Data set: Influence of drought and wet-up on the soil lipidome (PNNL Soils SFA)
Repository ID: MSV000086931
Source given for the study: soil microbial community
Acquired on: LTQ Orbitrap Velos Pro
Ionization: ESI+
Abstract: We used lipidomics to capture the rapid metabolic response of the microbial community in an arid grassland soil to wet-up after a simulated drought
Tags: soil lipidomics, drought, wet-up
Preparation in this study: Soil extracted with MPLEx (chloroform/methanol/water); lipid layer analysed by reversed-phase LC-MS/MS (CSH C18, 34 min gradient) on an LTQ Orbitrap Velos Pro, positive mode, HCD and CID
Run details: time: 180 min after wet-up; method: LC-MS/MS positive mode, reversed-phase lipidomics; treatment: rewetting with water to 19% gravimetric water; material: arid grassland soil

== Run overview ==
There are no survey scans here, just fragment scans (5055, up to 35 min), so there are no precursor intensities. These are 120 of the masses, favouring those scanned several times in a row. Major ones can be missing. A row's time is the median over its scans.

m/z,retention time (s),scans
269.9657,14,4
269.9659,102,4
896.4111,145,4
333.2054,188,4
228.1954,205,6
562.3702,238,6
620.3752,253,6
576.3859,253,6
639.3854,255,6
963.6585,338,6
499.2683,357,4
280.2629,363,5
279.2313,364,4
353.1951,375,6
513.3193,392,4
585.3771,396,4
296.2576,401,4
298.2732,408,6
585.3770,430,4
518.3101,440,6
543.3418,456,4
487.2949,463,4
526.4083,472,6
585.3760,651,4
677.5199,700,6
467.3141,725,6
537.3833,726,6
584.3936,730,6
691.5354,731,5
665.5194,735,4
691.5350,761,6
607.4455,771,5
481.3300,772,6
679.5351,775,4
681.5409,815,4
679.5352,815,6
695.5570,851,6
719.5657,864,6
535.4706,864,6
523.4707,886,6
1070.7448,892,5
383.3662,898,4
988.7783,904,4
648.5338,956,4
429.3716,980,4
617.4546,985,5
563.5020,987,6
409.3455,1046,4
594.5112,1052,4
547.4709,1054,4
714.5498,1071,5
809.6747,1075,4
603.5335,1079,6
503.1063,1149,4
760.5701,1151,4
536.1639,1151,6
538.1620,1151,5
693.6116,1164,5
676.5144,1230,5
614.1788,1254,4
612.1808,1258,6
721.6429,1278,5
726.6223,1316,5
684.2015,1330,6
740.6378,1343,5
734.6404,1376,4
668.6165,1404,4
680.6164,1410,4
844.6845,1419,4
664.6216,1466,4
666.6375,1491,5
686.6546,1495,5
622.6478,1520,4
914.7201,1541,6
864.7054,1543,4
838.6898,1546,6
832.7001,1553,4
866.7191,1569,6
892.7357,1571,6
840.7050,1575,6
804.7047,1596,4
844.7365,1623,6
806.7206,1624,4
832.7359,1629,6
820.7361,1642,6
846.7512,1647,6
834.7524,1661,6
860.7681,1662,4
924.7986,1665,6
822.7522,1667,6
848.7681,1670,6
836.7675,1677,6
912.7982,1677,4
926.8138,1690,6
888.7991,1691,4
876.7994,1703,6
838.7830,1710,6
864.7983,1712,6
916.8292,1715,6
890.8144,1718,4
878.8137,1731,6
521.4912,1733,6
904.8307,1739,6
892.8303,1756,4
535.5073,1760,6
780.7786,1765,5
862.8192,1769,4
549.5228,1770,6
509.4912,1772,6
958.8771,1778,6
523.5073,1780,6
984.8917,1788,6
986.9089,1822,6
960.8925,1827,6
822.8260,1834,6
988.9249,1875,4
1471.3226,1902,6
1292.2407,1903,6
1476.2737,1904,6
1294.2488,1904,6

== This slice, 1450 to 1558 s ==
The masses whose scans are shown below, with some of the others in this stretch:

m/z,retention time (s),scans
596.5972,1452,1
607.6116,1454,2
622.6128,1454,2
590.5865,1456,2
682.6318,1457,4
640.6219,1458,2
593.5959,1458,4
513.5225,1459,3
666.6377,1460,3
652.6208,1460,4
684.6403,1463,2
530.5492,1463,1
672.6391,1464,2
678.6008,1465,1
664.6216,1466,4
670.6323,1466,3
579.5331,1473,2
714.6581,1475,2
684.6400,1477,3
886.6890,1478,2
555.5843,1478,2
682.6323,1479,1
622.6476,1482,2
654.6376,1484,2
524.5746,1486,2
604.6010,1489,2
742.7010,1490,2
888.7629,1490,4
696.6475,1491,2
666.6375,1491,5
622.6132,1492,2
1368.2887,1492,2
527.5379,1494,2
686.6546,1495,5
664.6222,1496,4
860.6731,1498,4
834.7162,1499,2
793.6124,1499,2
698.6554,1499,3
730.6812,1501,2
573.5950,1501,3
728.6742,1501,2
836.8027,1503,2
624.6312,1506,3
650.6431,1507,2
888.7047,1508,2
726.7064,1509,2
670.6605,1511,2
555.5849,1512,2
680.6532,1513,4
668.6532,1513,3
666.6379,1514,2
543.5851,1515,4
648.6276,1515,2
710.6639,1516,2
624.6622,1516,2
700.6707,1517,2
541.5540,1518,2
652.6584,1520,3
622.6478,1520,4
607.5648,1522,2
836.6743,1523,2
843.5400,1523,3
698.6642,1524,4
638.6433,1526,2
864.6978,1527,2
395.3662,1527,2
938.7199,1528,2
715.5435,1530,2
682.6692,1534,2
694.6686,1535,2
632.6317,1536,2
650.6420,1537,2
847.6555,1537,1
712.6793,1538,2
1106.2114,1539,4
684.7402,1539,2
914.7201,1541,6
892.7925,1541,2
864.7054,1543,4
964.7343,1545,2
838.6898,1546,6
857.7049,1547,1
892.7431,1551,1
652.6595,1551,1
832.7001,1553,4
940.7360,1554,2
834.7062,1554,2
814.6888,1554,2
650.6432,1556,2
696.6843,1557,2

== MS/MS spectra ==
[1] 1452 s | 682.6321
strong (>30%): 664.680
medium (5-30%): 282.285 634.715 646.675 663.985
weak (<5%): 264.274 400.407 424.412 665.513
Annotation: Ion formula C42H84NO5+; adduct and structure open. This scan alone may not settle the call. Some main peaks are unassigned, so the spectrum may be mixed.

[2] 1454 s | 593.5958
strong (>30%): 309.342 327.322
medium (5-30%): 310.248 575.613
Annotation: Ion formula C38H77N2O2+; adduct and structure open. This scan alone may not settle the call. Some main peaks are unassigned, so the spectrum may be mixed.

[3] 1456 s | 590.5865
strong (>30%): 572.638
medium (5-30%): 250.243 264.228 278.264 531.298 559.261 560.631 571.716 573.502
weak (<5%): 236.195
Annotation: Ion formula C39H76NO2+; adduct and structure open. This scan alone may not settle the call. Some main peaks are unassigned, so the spectrum may be mixed.

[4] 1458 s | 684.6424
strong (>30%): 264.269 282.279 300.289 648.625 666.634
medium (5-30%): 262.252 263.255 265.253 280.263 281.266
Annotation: No annotation.

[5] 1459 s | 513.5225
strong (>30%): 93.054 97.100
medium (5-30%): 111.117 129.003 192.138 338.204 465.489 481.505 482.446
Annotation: Tentatively the lipid MG O-30:0 (C33H68O3, [M+H]+). (p = 0.59)

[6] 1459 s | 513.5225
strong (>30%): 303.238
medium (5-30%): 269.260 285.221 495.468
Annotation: Ion formula C33H69O3+; adduct and structure open. This scan alone may not settle the call. Some main peaks are unassigned, so the spectrum may be mixed.

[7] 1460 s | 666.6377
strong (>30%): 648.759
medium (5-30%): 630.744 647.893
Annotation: Ion formula probably C42H84NO4+. Some main peaks are unassigned, so the spectrum may be mixed.

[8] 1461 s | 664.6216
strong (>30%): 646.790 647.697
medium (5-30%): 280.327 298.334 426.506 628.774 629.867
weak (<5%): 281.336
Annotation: Likely inorganic or metal-containing ion. (p = 0.65)

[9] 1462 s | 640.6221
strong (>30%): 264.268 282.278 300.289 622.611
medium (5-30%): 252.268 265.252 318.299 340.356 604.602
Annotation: Likely the lipid Cer 40:0;O3 (C40H81NO4, [M+H]+). (p = 0.77)

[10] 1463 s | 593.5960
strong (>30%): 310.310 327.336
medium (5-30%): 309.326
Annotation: [M+H]+ of C38H76N2O2; probably CCCCCCCCCCCCCCCCCC(=O)NCCNC(=O)CCCCCCCCCCCCCCCCC or a near isomer. (p = 0.75)

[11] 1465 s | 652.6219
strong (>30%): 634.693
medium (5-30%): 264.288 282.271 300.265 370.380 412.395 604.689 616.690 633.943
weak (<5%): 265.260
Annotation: Ion formula probably C41H82NO4+. This scan alone may not settle the call. Some main peaks are unassigned, so the spectrum may be mixed.

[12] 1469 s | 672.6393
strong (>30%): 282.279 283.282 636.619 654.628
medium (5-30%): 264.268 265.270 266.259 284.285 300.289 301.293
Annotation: Ion formula probably C41H84NO5+. The selected precursor is its M+2 isotope peak.

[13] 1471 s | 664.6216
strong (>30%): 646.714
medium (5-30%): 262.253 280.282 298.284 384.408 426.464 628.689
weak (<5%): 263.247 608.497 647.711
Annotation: Ion formula C42H82NO4+; adduct and structure open. This scan alone may not settle the call. Some main peaks are unassigned, so the spectrum may be mixed.

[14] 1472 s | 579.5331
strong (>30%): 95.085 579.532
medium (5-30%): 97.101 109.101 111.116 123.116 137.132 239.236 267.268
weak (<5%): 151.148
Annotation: Ion formula probably C37H71O4+.

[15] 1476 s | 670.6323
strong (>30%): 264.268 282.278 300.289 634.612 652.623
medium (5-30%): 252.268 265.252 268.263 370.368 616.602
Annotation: Ion C41H84NO5+, likely [M+H]+ of C41H83NO5; structure open. (p = 1.00)

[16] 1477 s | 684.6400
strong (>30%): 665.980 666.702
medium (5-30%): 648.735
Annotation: Ion formula probably C42H84NO5+. The selected precursor is its M+2 isotope peak.

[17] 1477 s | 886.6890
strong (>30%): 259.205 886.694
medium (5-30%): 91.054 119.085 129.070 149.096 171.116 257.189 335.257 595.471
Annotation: Ion formula probably C57H92NO6+.

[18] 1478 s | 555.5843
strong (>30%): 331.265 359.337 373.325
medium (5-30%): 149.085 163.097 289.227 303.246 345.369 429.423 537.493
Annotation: Ion formula C40H75+; adduct and structure open. This scan alone may not settle the call. Some main peaks are unassigned, so the spectrum may be mixed.

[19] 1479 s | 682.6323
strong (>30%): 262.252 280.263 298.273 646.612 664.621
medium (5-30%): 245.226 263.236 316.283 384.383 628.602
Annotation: Ion C42H84NO5+, likely [M+H]+ of C42H83NO5; structure open. (p = 0.99) Likely class: Sphingolipids.

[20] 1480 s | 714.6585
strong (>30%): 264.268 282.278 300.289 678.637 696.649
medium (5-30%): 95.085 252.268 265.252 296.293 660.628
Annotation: Tentatively the lipid Cer 43:0;O5 (C43H87NO6, [M+H]+). (p = 0.59)

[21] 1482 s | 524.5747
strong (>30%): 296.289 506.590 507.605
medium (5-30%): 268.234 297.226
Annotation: Ion formula probably C35H74NO+. This scan alone may not settle the call.

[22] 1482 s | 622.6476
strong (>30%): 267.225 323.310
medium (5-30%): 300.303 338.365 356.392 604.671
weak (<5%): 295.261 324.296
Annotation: Ion formula probably C41H84NO2+. This scan alone may not settle the call. Some main peaks are unassigned, so the spectrum may be mixed.

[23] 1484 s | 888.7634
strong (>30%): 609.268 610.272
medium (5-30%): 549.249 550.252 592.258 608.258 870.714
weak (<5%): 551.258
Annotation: Ion formula probably C55H102NO7+. Some main peaks are unassigned, so the spectrum may be mixed.

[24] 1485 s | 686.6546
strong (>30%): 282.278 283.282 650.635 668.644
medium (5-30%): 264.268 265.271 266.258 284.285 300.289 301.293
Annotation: Ion formula probably C42H86NO5+. The selected precursor is its M+2 isotope peak.

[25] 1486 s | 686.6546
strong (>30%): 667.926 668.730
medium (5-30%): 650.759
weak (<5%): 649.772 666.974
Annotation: Likely inorganic or metal-containing ion. This scan alone may not settle the call. (p = 0.78)

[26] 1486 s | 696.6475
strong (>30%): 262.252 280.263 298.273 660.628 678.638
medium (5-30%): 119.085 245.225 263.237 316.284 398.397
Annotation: Ion C43H86NO5+, likely [M+H]+ of C43H85NO5; structure open. (p = 0.99)

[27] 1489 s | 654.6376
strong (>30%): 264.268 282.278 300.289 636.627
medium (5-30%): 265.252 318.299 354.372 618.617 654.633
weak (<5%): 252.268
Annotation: Likely the lipid Cer 41:0;O3 (C41H83NO4, [M+H]+). (p = 0.78)

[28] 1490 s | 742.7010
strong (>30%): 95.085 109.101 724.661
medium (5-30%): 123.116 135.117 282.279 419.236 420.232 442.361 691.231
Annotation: Low-mass fragments fit 135.117 C10H15+, 123.116 C9H15+, 109.101 C8H13+, 95.085 C7H11+.

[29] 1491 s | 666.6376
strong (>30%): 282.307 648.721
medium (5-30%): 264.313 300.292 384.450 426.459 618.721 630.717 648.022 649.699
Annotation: Ion formula probably C42H84NO4+. Some main peaks are unassigned, so the spectrum may be mixed.

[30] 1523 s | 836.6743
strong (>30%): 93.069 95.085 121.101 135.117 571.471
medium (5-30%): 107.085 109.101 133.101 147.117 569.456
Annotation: Level 3: TG 50:8 | C53H86O6 | [M+NH4]+.

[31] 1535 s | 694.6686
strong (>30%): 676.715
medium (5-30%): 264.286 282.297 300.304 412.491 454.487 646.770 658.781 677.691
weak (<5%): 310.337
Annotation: Likely inorganic or metal-containing ion. (p = 0.80)

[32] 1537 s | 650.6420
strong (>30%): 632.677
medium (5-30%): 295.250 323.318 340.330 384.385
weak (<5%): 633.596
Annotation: Ion formula probably C42H84NO3+.

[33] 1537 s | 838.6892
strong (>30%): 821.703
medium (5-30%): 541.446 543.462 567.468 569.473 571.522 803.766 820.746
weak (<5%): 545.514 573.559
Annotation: Ion formula probably C53H92NO6+.

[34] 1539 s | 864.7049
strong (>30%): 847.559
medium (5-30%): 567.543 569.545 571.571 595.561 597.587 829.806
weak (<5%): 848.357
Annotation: Ion formula C55H94NO6+; adduct and structure open. This scan alone may not settle the call. Some main peaks are unassigned, so the spectrum may be mixed.

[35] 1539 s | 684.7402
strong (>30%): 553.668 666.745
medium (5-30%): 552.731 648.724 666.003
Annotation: Likely inorganic or metal-containing ion. (p = 0.65)

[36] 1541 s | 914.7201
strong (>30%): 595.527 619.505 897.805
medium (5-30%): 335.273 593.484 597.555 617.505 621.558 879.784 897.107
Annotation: Ion formula probably C59H96NO6+. (p = 0.69)

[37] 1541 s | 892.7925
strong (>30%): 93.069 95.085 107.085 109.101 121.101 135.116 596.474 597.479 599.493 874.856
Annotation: Low-mass fragments fit 135.116 C10H15+, 121.101 C9H13+, 107.085 C8H11+, 95.085 C7H11+, 93.069 C7H9+.

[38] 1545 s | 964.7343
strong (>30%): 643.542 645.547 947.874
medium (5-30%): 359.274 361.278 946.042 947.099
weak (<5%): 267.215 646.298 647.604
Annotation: Ion formula probably C56H103NO9P+.

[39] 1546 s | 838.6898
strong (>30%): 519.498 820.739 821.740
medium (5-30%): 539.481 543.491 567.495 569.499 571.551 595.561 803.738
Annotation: Ion formula probably C53H92NO6+. (p = 0.67)

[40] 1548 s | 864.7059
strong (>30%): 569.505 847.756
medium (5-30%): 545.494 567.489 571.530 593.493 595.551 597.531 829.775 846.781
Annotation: Ion formula probably C55H94NO6+. This scan alone may not settle the call. Some main peaks are unassigned, so the spectrum may be mixed.

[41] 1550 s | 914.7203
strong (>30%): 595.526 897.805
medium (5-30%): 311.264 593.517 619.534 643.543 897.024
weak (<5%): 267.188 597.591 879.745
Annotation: Ion C59H96NO6+, likely [M+NH4]+ of C59H92O6; structure open. This scan alone may not settle the call. (p = 0.93)

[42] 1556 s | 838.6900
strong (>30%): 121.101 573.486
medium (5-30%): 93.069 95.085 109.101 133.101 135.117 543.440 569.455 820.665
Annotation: Ion C53H92NO6+, likely [M+NH4]+ of C53H88O6; structure open. (p = 0.99)

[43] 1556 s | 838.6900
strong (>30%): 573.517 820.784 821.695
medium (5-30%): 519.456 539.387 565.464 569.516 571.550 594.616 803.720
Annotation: Ion formula probably C53H92NO6+.

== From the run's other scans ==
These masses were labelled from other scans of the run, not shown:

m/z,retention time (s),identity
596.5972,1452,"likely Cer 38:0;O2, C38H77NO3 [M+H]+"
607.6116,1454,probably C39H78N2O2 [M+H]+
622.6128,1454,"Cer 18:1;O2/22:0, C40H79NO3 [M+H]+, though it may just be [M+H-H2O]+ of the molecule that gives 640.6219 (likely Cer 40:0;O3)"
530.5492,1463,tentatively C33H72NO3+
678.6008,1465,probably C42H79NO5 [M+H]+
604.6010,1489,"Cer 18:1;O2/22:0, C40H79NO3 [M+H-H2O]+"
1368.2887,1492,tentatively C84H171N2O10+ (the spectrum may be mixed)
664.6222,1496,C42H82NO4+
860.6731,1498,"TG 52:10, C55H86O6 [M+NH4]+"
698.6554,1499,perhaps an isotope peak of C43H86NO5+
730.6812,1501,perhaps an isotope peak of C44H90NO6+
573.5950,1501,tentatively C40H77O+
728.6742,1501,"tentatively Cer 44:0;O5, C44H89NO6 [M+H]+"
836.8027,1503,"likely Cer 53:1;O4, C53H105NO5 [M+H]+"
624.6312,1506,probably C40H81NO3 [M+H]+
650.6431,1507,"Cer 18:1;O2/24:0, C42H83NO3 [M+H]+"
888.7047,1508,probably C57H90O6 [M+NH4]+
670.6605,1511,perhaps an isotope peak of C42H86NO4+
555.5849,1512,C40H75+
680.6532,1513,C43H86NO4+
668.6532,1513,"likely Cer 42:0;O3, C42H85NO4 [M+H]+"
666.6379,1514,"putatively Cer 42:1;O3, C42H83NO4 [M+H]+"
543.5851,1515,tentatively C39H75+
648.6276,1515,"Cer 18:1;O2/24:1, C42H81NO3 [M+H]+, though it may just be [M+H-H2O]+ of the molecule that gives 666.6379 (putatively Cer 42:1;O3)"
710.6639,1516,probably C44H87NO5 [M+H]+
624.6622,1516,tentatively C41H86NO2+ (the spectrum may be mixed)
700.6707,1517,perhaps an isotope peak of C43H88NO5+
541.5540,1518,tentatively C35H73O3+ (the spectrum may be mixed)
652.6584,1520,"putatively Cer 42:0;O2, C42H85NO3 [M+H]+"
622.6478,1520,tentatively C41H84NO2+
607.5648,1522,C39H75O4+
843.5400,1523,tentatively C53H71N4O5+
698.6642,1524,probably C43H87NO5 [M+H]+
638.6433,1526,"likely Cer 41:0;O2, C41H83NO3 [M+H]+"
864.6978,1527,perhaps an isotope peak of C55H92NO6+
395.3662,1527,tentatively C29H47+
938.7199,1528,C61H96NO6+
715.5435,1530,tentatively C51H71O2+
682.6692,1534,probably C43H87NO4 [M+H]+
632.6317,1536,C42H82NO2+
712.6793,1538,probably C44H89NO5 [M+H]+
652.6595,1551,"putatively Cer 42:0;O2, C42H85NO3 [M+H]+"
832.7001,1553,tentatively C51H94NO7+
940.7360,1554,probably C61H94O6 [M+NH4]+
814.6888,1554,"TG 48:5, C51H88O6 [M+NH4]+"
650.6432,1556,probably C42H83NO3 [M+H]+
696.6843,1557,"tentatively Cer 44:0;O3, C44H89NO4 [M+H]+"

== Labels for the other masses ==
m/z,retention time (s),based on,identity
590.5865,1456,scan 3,probably C39H76NO2+ (the spectrum may be mixed)
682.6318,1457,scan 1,probably C42H84NO5+ (the spectrum may be mixed)
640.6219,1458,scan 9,"likely Cer 40:0;O3, C40H81NO4 [M+H]+"
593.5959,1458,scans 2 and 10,"likely CCCCCCCCCCCCCCCCCC(=O)NCCNC(=O)CCCCCCCCCCCCCCCCC or an isomer, C38H76N2O2 [M+H]+, usually a lab contaminant"
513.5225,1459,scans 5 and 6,"tentatively MG O-30:0, C33H68O3 [M+H]+"
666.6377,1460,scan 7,tentatively C42H84NO4+ (the spectrum may be mixed)
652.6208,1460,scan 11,tentatively C41H82NO4+ (the spectrum may be mixed)
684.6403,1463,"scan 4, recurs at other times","unknown (perhaps background, or a peak's tail)"
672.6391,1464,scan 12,perhaps an isotope peak of C41H84NO5+
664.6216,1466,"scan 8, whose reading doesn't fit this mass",unknown
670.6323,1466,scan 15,probably C41H83NO5 [M+H]+
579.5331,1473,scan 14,tentatively C37H71O4+
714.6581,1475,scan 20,"tentatively Cer 43:0;O5, C43H87NO6 [M+H]+"
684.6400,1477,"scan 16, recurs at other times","perhaps an isotope peak of C42H84NO5+ (perhaps background, or a peak's tail)"
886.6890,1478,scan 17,tentatively C57H92NO6+
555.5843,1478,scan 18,probably C40H75+ (the spectrum may be mixed)
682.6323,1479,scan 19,probably C42H83NO5 [M+H]+
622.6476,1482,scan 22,tentatively C41H84NO2+ (the spectrum may be mixed)
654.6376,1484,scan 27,"likely Cer 41:0;O3, C41H83NO4 [M+H]+"
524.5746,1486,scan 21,tentatively C35H74NO+
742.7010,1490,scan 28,unknown
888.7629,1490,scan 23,tentatively C55H102NO7+ (the spectrum may be mixed)
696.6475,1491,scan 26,probably C43H85NO5 [M+H]+
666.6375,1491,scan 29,tentatively C42H84NO4+ (the spectrum may be mixed)
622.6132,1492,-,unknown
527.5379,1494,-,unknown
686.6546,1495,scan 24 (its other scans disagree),perhaps an isotope peak of C42H86NO5+
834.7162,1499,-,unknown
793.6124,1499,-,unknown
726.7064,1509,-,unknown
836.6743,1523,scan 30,"TG 50:8, C53H86O6 [M+NH4]+"
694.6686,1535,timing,probably [M+H-H2O]+ of the molecule that gives 712.6793 (C44H89NO5)
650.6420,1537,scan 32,tentatively C42H84NO3+
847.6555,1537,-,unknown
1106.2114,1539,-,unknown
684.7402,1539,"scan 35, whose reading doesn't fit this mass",unknown
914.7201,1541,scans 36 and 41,probably C59H92O6 [M+NH4]+
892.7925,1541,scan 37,unknown
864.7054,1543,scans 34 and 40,probably C55H94NO6+ (the spectrum may be mixed)
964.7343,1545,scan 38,tentatively C56H103NO9P+
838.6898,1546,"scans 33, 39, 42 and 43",probably C53H88O6 [M+NH4]+
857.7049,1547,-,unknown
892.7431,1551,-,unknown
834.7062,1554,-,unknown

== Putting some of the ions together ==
- At 1538 s, 2 masses probably come from one molecule, C44H89NO5: 712.6793 [M+H]+ and 694.6686 [M+H-H2O]+.